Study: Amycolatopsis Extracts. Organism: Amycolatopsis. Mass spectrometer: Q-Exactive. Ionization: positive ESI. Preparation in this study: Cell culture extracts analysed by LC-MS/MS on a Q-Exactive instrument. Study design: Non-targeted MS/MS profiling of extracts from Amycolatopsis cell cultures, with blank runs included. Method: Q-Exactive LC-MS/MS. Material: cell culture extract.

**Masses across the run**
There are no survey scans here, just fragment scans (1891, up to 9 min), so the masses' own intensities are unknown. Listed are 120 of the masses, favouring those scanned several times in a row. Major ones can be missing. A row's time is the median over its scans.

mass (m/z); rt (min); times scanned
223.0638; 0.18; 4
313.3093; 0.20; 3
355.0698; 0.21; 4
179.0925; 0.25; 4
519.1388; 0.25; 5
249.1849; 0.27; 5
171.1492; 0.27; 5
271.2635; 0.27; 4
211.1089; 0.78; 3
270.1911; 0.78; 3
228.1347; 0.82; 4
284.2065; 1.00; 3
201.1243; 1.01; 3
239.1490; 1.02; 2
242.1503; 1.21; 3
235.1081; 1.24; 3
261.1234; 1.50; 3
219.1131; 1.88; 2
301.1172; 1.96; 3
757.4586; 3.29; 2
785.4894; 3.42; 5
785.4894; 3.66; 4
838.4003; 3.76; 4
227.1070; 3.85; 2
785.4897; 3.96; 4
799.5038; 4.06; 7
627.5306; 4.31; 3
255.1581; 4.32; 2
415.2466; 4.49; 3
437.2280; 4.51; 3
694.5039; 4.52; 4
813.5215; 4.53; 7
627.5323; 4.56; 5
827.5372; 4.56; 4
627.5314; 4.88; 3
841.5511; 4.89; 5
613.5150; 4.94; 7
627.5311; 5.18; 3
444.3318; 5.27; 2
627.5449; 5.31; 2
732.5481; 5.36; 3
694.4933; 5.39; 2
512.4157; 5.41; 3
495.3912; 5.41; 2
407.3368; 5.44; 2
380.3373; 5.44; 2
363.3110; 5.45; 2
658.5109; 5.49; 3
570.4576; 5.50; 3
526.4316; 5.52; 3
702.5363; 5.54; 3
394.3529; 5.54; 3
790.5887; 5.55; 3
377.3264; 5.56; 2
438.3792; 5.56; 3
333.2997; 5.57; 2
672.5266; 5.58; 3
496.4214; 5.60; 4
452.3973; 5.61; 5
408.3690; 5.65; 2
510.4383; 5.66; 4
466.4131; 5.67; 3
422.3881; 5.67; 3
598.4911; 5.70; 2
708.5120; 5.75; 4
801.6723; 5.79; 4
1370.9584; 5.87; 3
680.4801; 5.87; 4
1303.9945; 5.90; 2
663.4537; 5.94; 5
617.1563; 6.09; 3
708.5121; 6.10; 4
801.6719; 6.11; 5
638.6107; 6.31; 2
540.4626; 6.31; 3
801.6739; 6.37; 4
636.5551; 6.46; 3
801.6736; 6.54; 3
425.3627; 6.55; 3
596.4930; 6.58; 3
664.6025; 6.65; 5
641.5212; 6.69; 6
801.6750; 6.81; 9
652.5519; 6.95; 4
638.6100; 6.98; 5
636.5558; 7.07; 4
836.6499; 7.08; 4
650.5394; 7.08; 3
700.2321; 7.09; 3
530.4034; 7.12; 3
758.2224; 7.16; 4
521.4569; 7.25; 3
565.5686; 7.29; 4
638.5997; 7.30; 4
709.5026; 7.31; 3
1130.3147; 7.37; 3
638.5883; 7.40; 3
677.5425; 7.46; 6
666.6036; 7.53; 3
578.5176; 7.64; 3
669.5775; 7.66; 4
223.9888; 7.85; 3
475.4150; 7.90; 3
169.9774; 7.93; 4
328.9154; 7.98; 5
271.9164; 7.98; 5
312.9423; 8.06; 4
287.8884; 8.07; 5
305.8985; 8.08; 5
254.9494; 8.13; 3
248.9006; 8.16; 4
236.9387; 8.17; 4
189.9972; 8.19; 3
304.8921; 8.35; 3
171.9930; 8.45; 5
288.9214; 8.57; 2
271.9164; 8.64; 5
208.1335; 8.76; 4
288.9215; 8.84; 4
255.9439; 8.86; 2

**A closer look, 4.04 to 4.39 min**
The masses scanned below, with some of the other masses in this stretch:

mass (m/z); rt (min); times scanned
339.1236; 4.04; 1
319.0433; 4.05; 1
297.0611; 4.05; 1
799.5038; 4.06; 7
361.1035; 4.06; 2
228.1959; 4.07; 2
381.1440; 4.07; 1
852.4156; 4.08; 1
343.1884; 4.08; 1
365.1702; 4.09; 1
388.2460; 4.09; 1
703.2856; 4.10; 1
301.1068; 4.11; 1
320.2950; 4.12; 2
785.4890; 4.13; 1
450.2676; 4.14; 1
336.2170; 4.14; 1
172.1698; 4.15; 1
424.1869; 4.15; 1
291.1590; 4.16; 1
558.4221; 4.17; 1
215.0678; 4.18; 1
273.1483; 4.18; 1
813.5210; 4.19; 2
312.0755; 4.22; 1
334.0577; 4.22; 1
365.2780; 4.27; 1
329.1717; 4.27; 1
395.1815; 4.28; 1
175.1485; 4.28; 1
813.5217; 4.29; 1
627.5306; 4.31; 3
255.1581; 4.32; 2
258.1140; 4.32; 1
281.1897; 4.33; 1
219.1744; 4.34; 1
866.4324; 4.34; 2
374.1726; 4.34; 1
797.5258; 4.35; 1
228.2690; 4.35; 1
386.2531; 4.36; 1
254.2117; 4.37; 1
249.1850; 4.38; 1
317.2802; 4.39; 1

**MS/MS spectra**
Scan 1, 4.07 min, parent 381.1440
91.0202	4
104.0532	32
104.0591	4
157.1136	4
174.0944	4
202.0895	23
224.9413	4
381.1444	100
Composition C14H31KO7P+; not identified further. Another ion of the same compound would help confirm this.

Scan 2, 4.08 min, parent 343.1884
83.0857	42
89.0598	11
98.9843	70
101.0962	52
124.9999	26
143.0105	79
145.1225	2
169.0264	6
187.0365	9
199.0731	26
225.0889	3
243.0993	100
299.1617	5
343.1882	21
Ion C14H32O7P+, likely [M+H]+ of C14H31O7P; structure open. Estimated probability 0.99.
Peak assignments:
83.0857: C6H11+
89.0598: C4H9O2+
98.9843: H4O4P+
101.0962: C6H13O+
124.9999: C2H6O4P+
143.0105: C2H8O5P+
169.0264: C4H10O5P+ (C10H22O2 lost)
187.0365: C4H12O6P+ (C10H20O lost)
199.0731: C6H16O5P+ (C8H16O2 lost)
243.0993: C8H20O6P+ (C6H12O lost)
299.1617: C12H28O6P+ (C2H4O lost)
343.1882: precursor
Ranked candidates for C14H31O7P [M+H]+:
bis(2-butoxyethyl) 2-hydroxyethyl phosphate, CCCCOCCOP(=O)(OCCO)OCCOCCCC 0.59
CCCCOCCOCCOP(=O)(O)OCCOCCCC (in silico) 0.05
something else 0.36

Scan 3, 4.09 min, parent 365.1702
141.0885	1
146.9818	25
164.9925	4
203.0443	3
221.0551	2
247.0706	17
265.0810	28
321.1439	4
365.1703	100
Appears at about the same time as scan 2, and the two masses fit one molecule, C14H31O7P, as [M+H]+ there and [M+Na]+ here. Likely bis(2-butoxyethyl) 2-hydroxyethyl phosphate, CCCCOCCOP(=O)(OCCO)OCCOCCCC (C14H31O7P, [M+Na]+). Estimated probability 0.74.
Peak assignments:
141.0885: C6H14NaO2+
146.9818: C2H5NaO4P+
164.9925: C2H7NaO5P+
203.0443: C6H13NaO4P+ (C8H18O3 lost)
221.0551: C6H15NaO5P+ (C8H16O2 lost)
247.0706: C8H17NaO5P+ (C6H14O2 lost)
265.0810: C8H19NaO6P+ (C6H12O lost)
321.1439: C12H27NaO6P+ (C2H4O lost)
365.1703: precursor
Ranked candidates for C14H31O7P [M+Na]+:
bis(2-butoxyethyl) 2-hydroxyethyl phosphate, CCCCOCCOP(=O)(OCCO)OCCOCCCC 0.74
something else 0.26

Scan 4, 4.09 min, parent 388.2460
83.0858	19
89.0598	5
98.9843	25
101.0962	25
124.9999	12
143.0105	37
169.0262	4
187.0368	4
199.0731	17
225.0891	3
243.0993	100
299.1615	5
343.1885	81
Ion C16H39NO7P+, likely [M+NH4]+ of C16H35O7P; structure open. Estimated probability 0.84.
Peak assignments:
83.0858: C6H11+
89.0598: C4H9O2+
98.9843: H4O4P+
101.0962: C6H13O+
124.9999: C2H6O4P+
143.0105: C2H8O5P+
187.0368: C4H12O6P+
199.0731: C6H16O5P+ (C10H23NO2 lost)
243.0993: C8H20O6P+ (C8H19NO lost)
299.1615: C12H28O6P+ (C4H11NO lost)
343.1885: C14H32O7P+ (C2H7N lost)
Ranked candidates for C16H35O7P [M+NH4]+:
CCCCOCCOP(=O)(OCCOCC)OCCOCCCC (in silico) 0.10
something else 0.90

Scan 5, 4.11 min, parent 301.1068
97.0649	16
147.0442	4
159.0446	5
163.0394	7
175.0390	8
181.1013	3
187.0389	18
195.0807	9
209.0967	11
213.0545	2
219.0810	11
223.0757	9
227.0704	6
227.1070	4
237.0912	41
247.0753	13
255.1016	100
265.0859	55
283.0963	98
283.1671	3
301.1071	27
Ion C17H17O5+, likely [M+H]+ of C17H16O5; structure open. Estimated probability 0.94.
Peak assignments:
97.0649: C6H9O+
147.0442: C9H7O2+ (C8H10O3 lost)
159.0446: C10H7O2+ (C7H10O3 lost)
163.0394: C9H7O3+ (C8H10O2 lost)
175.0390: C10H7O3+ (C7H10O2 lost)
187.0389: C11H7O3+ (C6H10O2 lost)
195.0807: C14H11O+ (C3H6O4 lost)
209.0967: C15H13O+ (C2H4O4 lost)
219.0810: C16H11O+
223.0757: C15H11O2+ (C2H6O3 lost)
227.0704: C14H11O3+ (C3H6O2 lost)
237.0912: C16H13O2+ (CH2O2 + H2O lost)
247.0753: C17H11O2+ (3 H2O lost)
255.1016: C16H15O3+ (CH2O2 lost)
265.0859: C17H13O3+ (2 H2O lost)
283.0963: C17H15O4+ (H2O lost)
301.1071: precursor

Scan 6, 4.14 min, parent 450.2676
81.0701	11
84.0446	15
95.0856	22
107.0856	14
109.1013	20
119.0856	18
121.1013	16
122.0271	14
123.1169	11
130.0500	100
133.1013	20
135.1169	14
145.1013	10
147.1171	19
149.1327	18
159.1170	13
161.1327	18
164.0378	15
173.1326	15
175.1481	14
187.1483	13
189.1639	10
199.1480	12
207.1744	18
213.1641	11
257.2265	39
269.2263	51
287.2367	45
Composition C25H40NO4S+; not identified further. Estimated probability 0.92.
Peak assignments:
81.0701: C6H9+
84.0446: C4H6NO+
95.0856: C7H11+
107.0856: C8H11+
109.1013: C8H13+
119.0856: C9H11+
121.1013: C9H13+
122.0271: C3H8NO2S+
123.1169: C9H15+
130.0500: C5H8NO3+
133.1013: C10H13+
135.1169: C10H15+
145.1013: C11H13+
147.1171: C11H15+
149.1327: C11H17+
159.1170: C12H15+
161.1327: C12H17+
164.0378: C5H10NO3S+
173.1326: C13H17+
175.1481: C13H19+
187.1483: C14H19+
189.1639: C14H21+
199.1480: C15H19+
207.1744: C14H23O+
213.1641: C16H21+
257.2265: C19H29+ (C6H11NO4S lost)
269.2263: C20H29+ (C5H11NO4S lost)
287.2367: C20H31O+ (C5H9NO3S lost)

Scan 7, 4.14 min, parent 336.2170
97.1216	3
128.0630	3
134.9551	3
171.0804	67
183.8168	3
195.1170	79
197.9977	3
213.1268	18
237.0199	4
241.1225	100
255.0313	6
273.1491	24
Best ion formula, uncertain: C19H30NO4+. Estimated probability 0.80.
Peak assignments:
171.0804: C12H11O+
241.1225: C16H17O2+
273.1491: C17H21O3+

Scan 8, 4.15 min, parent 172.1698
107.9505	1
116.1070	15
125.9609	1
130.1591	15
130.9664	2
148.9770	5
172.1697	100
Ion C10H22NO+, likely [M+H]+ of C10H21NO; structure open. Estimated probability 0.97. Class: Carboxylic acids and derivatives.
Peak assignments:
116.1070: C6H14NO+ (C4H8 lost)
130.1591: C8H20N+ (C2H2O lost)
172.1697: precursor
Ranked candidates for C10H21NO [M+H]+:
N,N-Dibutylacetamide, CCCCN(CCCC)C(C)=O 0.17
something else 0.83

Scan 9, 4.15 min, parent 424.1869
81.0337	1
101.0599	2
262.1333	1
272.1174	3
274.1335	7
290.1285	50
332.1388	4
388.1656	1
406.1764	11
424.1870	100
Best ion formula, uncertain: C23H26N3O5+. Estimated probability 0.66.
Peak assignments:
272.1174: C18H14N3+ (C5H12O5 lost)
274.1335: C18H16N3+ (C5H10O5 lost)
290.1285: C18H16N3O+ (C5H10O4 lost)
332.1388: C20H18N3O2+ (C3H8O3 lost)
406.1764: C23H24N3O4+ (H2O lost)
424.1870: precursor

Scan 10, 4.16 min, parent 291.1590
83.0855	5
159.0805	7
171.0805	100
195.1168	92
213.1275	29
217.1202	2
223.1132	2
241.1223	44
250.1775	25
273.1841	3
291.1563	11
Ion C17H23O4+, likely [M+H]+ of C17H22O4; structure open. Estimated probability 0.72.
Peak assignments:
83.0855: C6H11+
159.0805: C11H11O+ (C6H12O3 lost)
171.0805: C12H11O+ (C5H12O3 lost)
195.1168: C15H15+
213.1275: C15H17O+ (C2H6O3 lost)
241.1223: C16H17O2+
291.1563: precursor

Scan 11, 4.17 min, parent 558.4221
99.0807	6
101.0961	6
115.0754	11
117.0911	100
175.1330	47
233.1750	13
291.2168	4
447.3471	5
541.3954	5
[M+NH4]+ of C27H56O10; best candidate, uncertain: PPG (9), CC(O)COC(C)COC(C)COC(C)COC(C)COC(C)COC(C)COC(C)COC(C)CO. Estimated probability 0.67.
Peak assignments:
99.0807: C6H11O+
101.0961: C6H13O+
115.0754: C6H11O2+
117.0911: C6H13O2+
175.1330: C9H19O3+
233.1750: C12H25O4+
541.3954: C27H57O10+ (NH3 lost)
Ranked candidates for C27H56O10 [M+NH4]+:
PPG (9), CC(O)COC(C)COC(C)COC(C)COC(C)COC(C)COC(C)COC(C)COC(C)CO 0.67
something else 0.33

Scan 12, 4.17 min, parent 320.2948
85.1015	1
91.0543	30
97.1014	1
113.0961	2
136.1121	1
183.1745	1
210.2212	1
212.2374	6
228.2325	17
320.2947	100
Composition C21H38NO+; not identified further. Estimated probability 1.00.
Peak assignments:
91.0543: C7H7+
113.0961: C7H13O+
212.2374: C14H30N+ (C7H8O lost)
228.2325: C14H30NO+ (C7H8 lost)
320.2947: precursor

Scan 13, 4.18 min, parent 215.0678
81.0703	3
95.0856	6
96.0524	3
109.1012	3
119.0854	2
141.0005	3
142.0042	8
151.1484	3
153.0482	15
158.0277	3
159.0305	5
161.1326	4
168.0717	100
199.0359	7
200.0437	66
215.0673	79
Ion C9H15N2S2+, likely [M+H]+ of C9H14N2S2; structure open. Estimated probability 0.83.
Peak assignments:
95.0856: C7H11+ (C2H4N2S2 lost)
153.0482: C7H9N2S+ (C2H6S lost)
159.0305: C7H11S2+ (C2H4N2 lost)
168.0717: C8H12N2S+•
199.0359: C8H11N2S2+ (CH4 lost)
200.0437: C8H12N2S2+•
215.0673: precursor
Ranked candidates for C9H14N2S2 [M+H]+:
3-methyl-4,5-bis(methylsulfanyl)benzene-1,2-diamine, CSc1cc(N)c(N)c(C)c1SC 0.34
2-methyl-4,5-bis(methylsulfanyl)benzene-1,3-diamine, CSc1cc(N)c(C)c(N)c1SC 0.10
2-methyl-4,6-bis(methylsulfanyl)benzene-1,3-diamine, CSc1cc(SC)c(N)c(C)c1N 0.05
3-methyl-2,5-bis(methylsulfanyl)benzene-1,4-diamine, CSc1cc(N)c(SC)c(C)c1N 0.05
4-methyl-2,6-bis(methylsulfanyl)benzene-1,3-diamine, CSc1cc(C)c(N)c(SC)c1N 0.05
something else 0.41

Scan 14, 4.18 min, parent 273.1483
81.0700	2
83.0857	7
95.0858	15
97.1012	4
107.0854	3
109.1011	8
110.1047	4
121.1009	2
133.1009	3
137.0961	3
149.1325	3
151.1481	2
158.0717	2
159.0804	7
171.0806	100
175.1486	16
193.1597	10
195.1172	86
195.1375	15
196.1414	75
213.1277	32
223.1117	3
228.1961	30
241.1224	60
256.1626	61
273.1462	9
Best ion formula, uncertain: C17H21O3+. Estimated probability 0.83.
Peak assignments:
83.0857: C6H11+ (C11H10O3 lost)
95.0858: C7H11+ (C10H10O3 lost)
109.1011: C8H13+ (C9H8O3 lost)
159.0804: C11H11O+ (C6H10O2 lost)
171.0806: C12H11O+ (C5H10O2 lost)
175.1486: C13H19+ (C4H2O3 lost)
195.1172: C15H15+ (C2H6O3 lost)
213.1277: C15H17O+ (C2H4O2 lost)
241.1224: C16H17O2+ (CH4O lost)
273.1462: precursor
Ranked candidates for C17H20O3 [M+H]+:
COC(=O)C=Cc1c(C)cc2c(c1C)C(=O)C(C)(C)C2 0.06
COC(=O)C=Cc1c(C)cc2c(c1C)CC(C)(C)C2=O 0.05
something else 0.89

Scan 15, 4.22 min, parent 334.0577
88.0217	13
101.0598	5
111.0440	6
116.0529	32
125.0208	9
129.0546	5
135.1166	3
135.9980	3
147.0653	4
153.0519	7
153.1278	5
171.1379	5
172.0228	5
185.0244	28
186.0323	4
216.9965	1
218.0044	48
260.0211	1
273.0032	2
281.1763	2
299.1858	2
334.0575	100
Small ions: 101.0598 C5H9O2+. Formula: undetermined. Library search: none.

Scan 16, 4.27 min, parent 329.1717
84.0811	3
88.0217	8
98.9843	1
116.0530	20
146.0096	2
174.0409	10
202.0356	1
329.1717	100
Small ions: 84.0811 C5H10N+. Possible markers: 84.0811 (lysine or pipecolate immonium). Tentative formulas, best first: C16H29N2OS2+ 0.24. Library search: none.

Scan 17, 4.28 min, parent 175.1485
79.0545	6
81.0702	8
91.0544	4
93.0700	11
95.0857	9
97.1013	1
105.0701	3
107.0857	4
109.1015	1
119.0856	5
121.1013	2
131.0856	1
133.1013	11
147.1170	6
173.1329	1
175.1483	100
Composition C13H19+; not identified further. Estimated probability 1.00.
Peak assignments:
79.0545: C6H7+ (C7H12 lost)
81.0702: C6H9+ (C7H10 lost)
91.0544: C7H7+ (C6H12 lost)
93.0700: C7H9+ (C6H10 lost)
95.0857: C7H11+ (C6H8 lost)
97.1013: C7H13+ (C6H6 lost)
105.0701: C8H9+ (C5H10 lost)
107.0857: C8H11+ (C5H8 lost)
109.1015: C8H13+ (C5H6 lost)
119.0856: C9H11+ (C4H8 lost)
121.1013: C9H13+ (C4H6 lost)
131.0856: C10H11+ (C3H8 lost)
133.1013: C10H13+ (C3H6 lost)
147.1170: C11H15+ (C2H4 lost)
175.1483: precursor

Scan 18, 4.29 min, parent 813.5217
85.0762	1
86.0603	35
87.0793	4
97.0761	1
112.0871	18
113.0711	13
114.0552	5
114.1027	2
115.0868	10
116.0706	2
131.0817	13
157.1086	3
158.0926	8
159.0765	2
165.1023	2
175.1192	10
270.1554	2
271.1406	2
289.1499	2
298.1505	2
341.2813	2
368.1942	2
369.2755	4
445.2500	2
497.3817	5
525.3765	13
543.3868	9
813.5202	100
Best ion formula, uncertain: C37H69N10O10+. Estimated probability 0.51.
Peak assignments:
86.0603: C4H8NO+
97.0761: C5H9N2+
112.0871: C5H10N3+
113.0711: C5H9N2O+
114.0552: C5H8NO2+
114.1027: C5H12N3+
115.0868: C5H11N2O+
116.0706: C5H10NO2+
131.0817: C5H11N2O2+
157.1086: C6H13N4O+
158.0926: C6H12N3O2+
159.0765: C6H11N2O3+
165.1023: C9H13N2O+
175.1192: C6H15N4O2+
289.1499: C11H21N4O5+
341.2813: C19H37N2O3+
813.5202: precursor

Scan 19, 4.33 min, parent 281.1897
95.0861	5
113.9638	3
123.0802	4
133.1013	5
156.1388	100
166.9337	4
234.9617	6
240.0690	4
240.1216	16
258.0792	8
Small ions: 133.1013 C10H13+. Tentative formulas, best first: C12H29N2O3S+ 0.37. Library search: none.

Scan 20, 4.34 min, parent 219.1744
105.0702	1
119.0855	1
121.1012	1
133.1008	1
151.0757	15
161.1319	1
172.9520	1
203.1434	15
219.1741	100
Composition C15H23O+; not identified further.

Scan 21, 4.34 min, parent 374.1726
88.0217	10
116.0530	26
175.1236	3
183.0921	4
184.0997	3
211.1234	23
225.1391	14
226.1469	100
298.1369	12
Tentative formulas, best first: C20H28N3S2+ 0.36. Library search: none.

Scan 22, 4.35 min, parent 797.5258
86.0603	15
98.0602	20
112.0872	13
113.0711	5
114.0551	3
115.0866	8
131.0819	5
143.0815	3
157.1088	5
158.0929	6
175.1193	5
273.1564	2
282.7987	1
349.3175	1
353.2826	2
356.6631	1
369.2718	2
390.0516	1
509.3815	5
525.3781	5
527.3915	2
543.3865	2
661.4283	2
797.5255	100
Best ion formula, uncertain: C37H69N10O9+. Estimated probability 0.56.
Peak assignments:
86.0603: C4H8NO+
98.0602: C5H8NO+
112.0872: C5H10N3+
113.0711: C5H9N2O+
114.0551: C5H8NO2+
115.0866: C5H11N2O+
131.0819: C5H11N2O2+
143.0815: C6H11N2O2+
157.1088: C6H13N4O+
158.0929: C6H12N3O2+
175.1193: C6H15N4O2+
349.3175: C17H41N4O3+
797.5255: precursor

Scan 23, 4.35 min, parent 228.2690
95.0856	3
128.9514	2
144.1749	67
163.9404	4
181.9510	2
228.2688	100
Composition C15H34N+; not identified further. Estimated probability 0.99.
Peak assignments:
144.1749: C9H22N+ (C6H12 lost)
228.2688: precursor

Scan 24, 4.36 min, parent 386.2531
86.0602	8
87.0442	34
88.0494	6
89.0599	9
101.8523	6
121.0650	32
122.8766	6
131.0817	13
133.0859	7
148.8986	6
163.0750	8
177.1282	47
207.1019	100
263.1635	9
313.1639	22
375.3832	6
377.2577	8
Likely Cc1cc(CCC(=O)OCCOCCOCCO)cc(C(C)(C)C)c1O (C20H32O6, [M+NH4]+). A better scan would help confirm this. Estimated probability 0.72.
Peak assignments:
87.0442: C4H7O2+
89.0599: C4H9O2+ (piece *CCOCCO)
121.0650: C8H9O+
133.0859: C6H13O3+ (piece *CCOCCOCCO)
163.0750: C10H11O2+
177.1282: C12H17O+ (piece *Cc1cc(C)c(O)c(C(C)(C)C)c1)
207.1019: C12H15O3+
313.1639: C16H25O6+ (piece *c1cc(CCC(=O)OCCOCCOCCO)cc(C)c1O)
Ranked candidates for C20H32O6 [M+NH4]+:
Cc1cc(CCC(=O)OCCOCCOCCO)cc(C(C)(C)C)c1O 0.72
something else 0.28

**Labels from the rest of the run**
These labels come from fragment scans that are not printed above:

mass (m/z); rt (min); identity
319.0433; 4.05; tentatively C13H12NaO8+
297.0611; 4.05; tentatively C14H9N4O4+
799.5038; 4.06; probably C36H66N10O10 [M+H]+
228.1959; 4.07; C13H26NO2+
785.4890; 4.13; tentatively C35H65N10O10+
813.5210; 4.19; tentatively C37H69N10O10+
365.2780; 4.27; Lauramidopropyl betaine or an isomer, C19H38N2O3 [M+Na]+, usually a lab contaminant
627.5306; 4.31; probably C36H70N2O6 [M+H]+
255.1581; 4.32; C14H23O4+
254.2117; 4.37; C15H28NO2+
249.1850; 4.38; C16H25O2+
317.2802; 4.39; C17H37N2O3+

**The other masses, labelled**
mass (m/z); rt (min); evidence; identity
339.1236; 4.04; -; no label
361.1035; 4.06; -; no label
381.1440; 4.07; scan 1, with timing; probably [M+K]+ of the molecule that gives 365.1702 (likely bis(2-butoxyethyl) 2-hydroxyethyl phosphate), usually a lab contaminant
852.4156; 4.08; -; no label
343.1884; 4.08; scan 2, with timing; probably [M+H]+ of the molecule that gives 365.1702 (likely bis(2-butoxyethyl) 2-hydroxyethyl phosphate), usually a lab contaminant
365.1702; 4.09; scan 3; likely bis(2-butoxyethyl) 2-hydroxyethyl phosphate, C14H31O7P [M+Na]+, usually a lab contaminant
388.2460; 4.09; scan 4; probably C16H35O7P [M+NH4]+
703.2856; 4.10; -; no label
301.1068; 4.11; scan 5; probably C17H16O5 [M+H]+
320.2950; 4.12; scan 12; C21H38NO+
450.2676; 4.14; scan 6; C25H40NO4S+
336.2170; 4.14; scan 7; tentatively C19H30NO4+
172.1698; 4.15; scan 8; probably C10H21NO [M+H]+
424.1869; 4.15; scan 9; tentatively C23H26N3O5+
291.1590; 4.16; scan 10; probably C17H22O4 [M+H]+
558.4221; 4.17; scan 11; tentatively PPG (9), C27H56O10 [M+NH4]+, usually a lab contaminant
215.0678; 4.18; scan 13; probably C9H14N2S2 [M+H]+
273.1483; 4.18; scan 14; tentatively C17H21O3+
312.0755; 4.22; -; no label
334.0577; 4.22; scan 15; no label
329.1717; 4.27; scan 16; no label
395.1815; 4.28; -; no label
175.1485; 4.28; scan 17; C13H19+
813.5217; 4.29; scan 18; tentatively C37H69N10O10+
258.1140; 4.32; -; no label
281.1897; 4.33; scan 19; no label
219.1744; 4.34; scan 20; probably C15H23O+
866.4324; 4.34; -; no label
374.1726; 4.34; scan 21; no label
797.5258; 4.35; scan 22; tentatively C37H69N10O9+
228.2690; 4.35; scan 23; C15H34N+
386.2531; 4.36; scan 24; likely Cc1cc(CCC(=O)OCCOCCOCCO)cc(C(C)(C)C)c1O, C20H32O6 [M+NH4]+, usually a lab contaminant

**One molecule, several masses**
- At 4.09 min, 3 masses probably come from one molecule, likely bis(2-butoxyethyl) 2-hydroxyethyl phosphate (C14H31O7P), usually a lab contaminant: 365.1702 [M+Na]+, 343.1884 [M+H]+ and 381.1440 [M+K]+.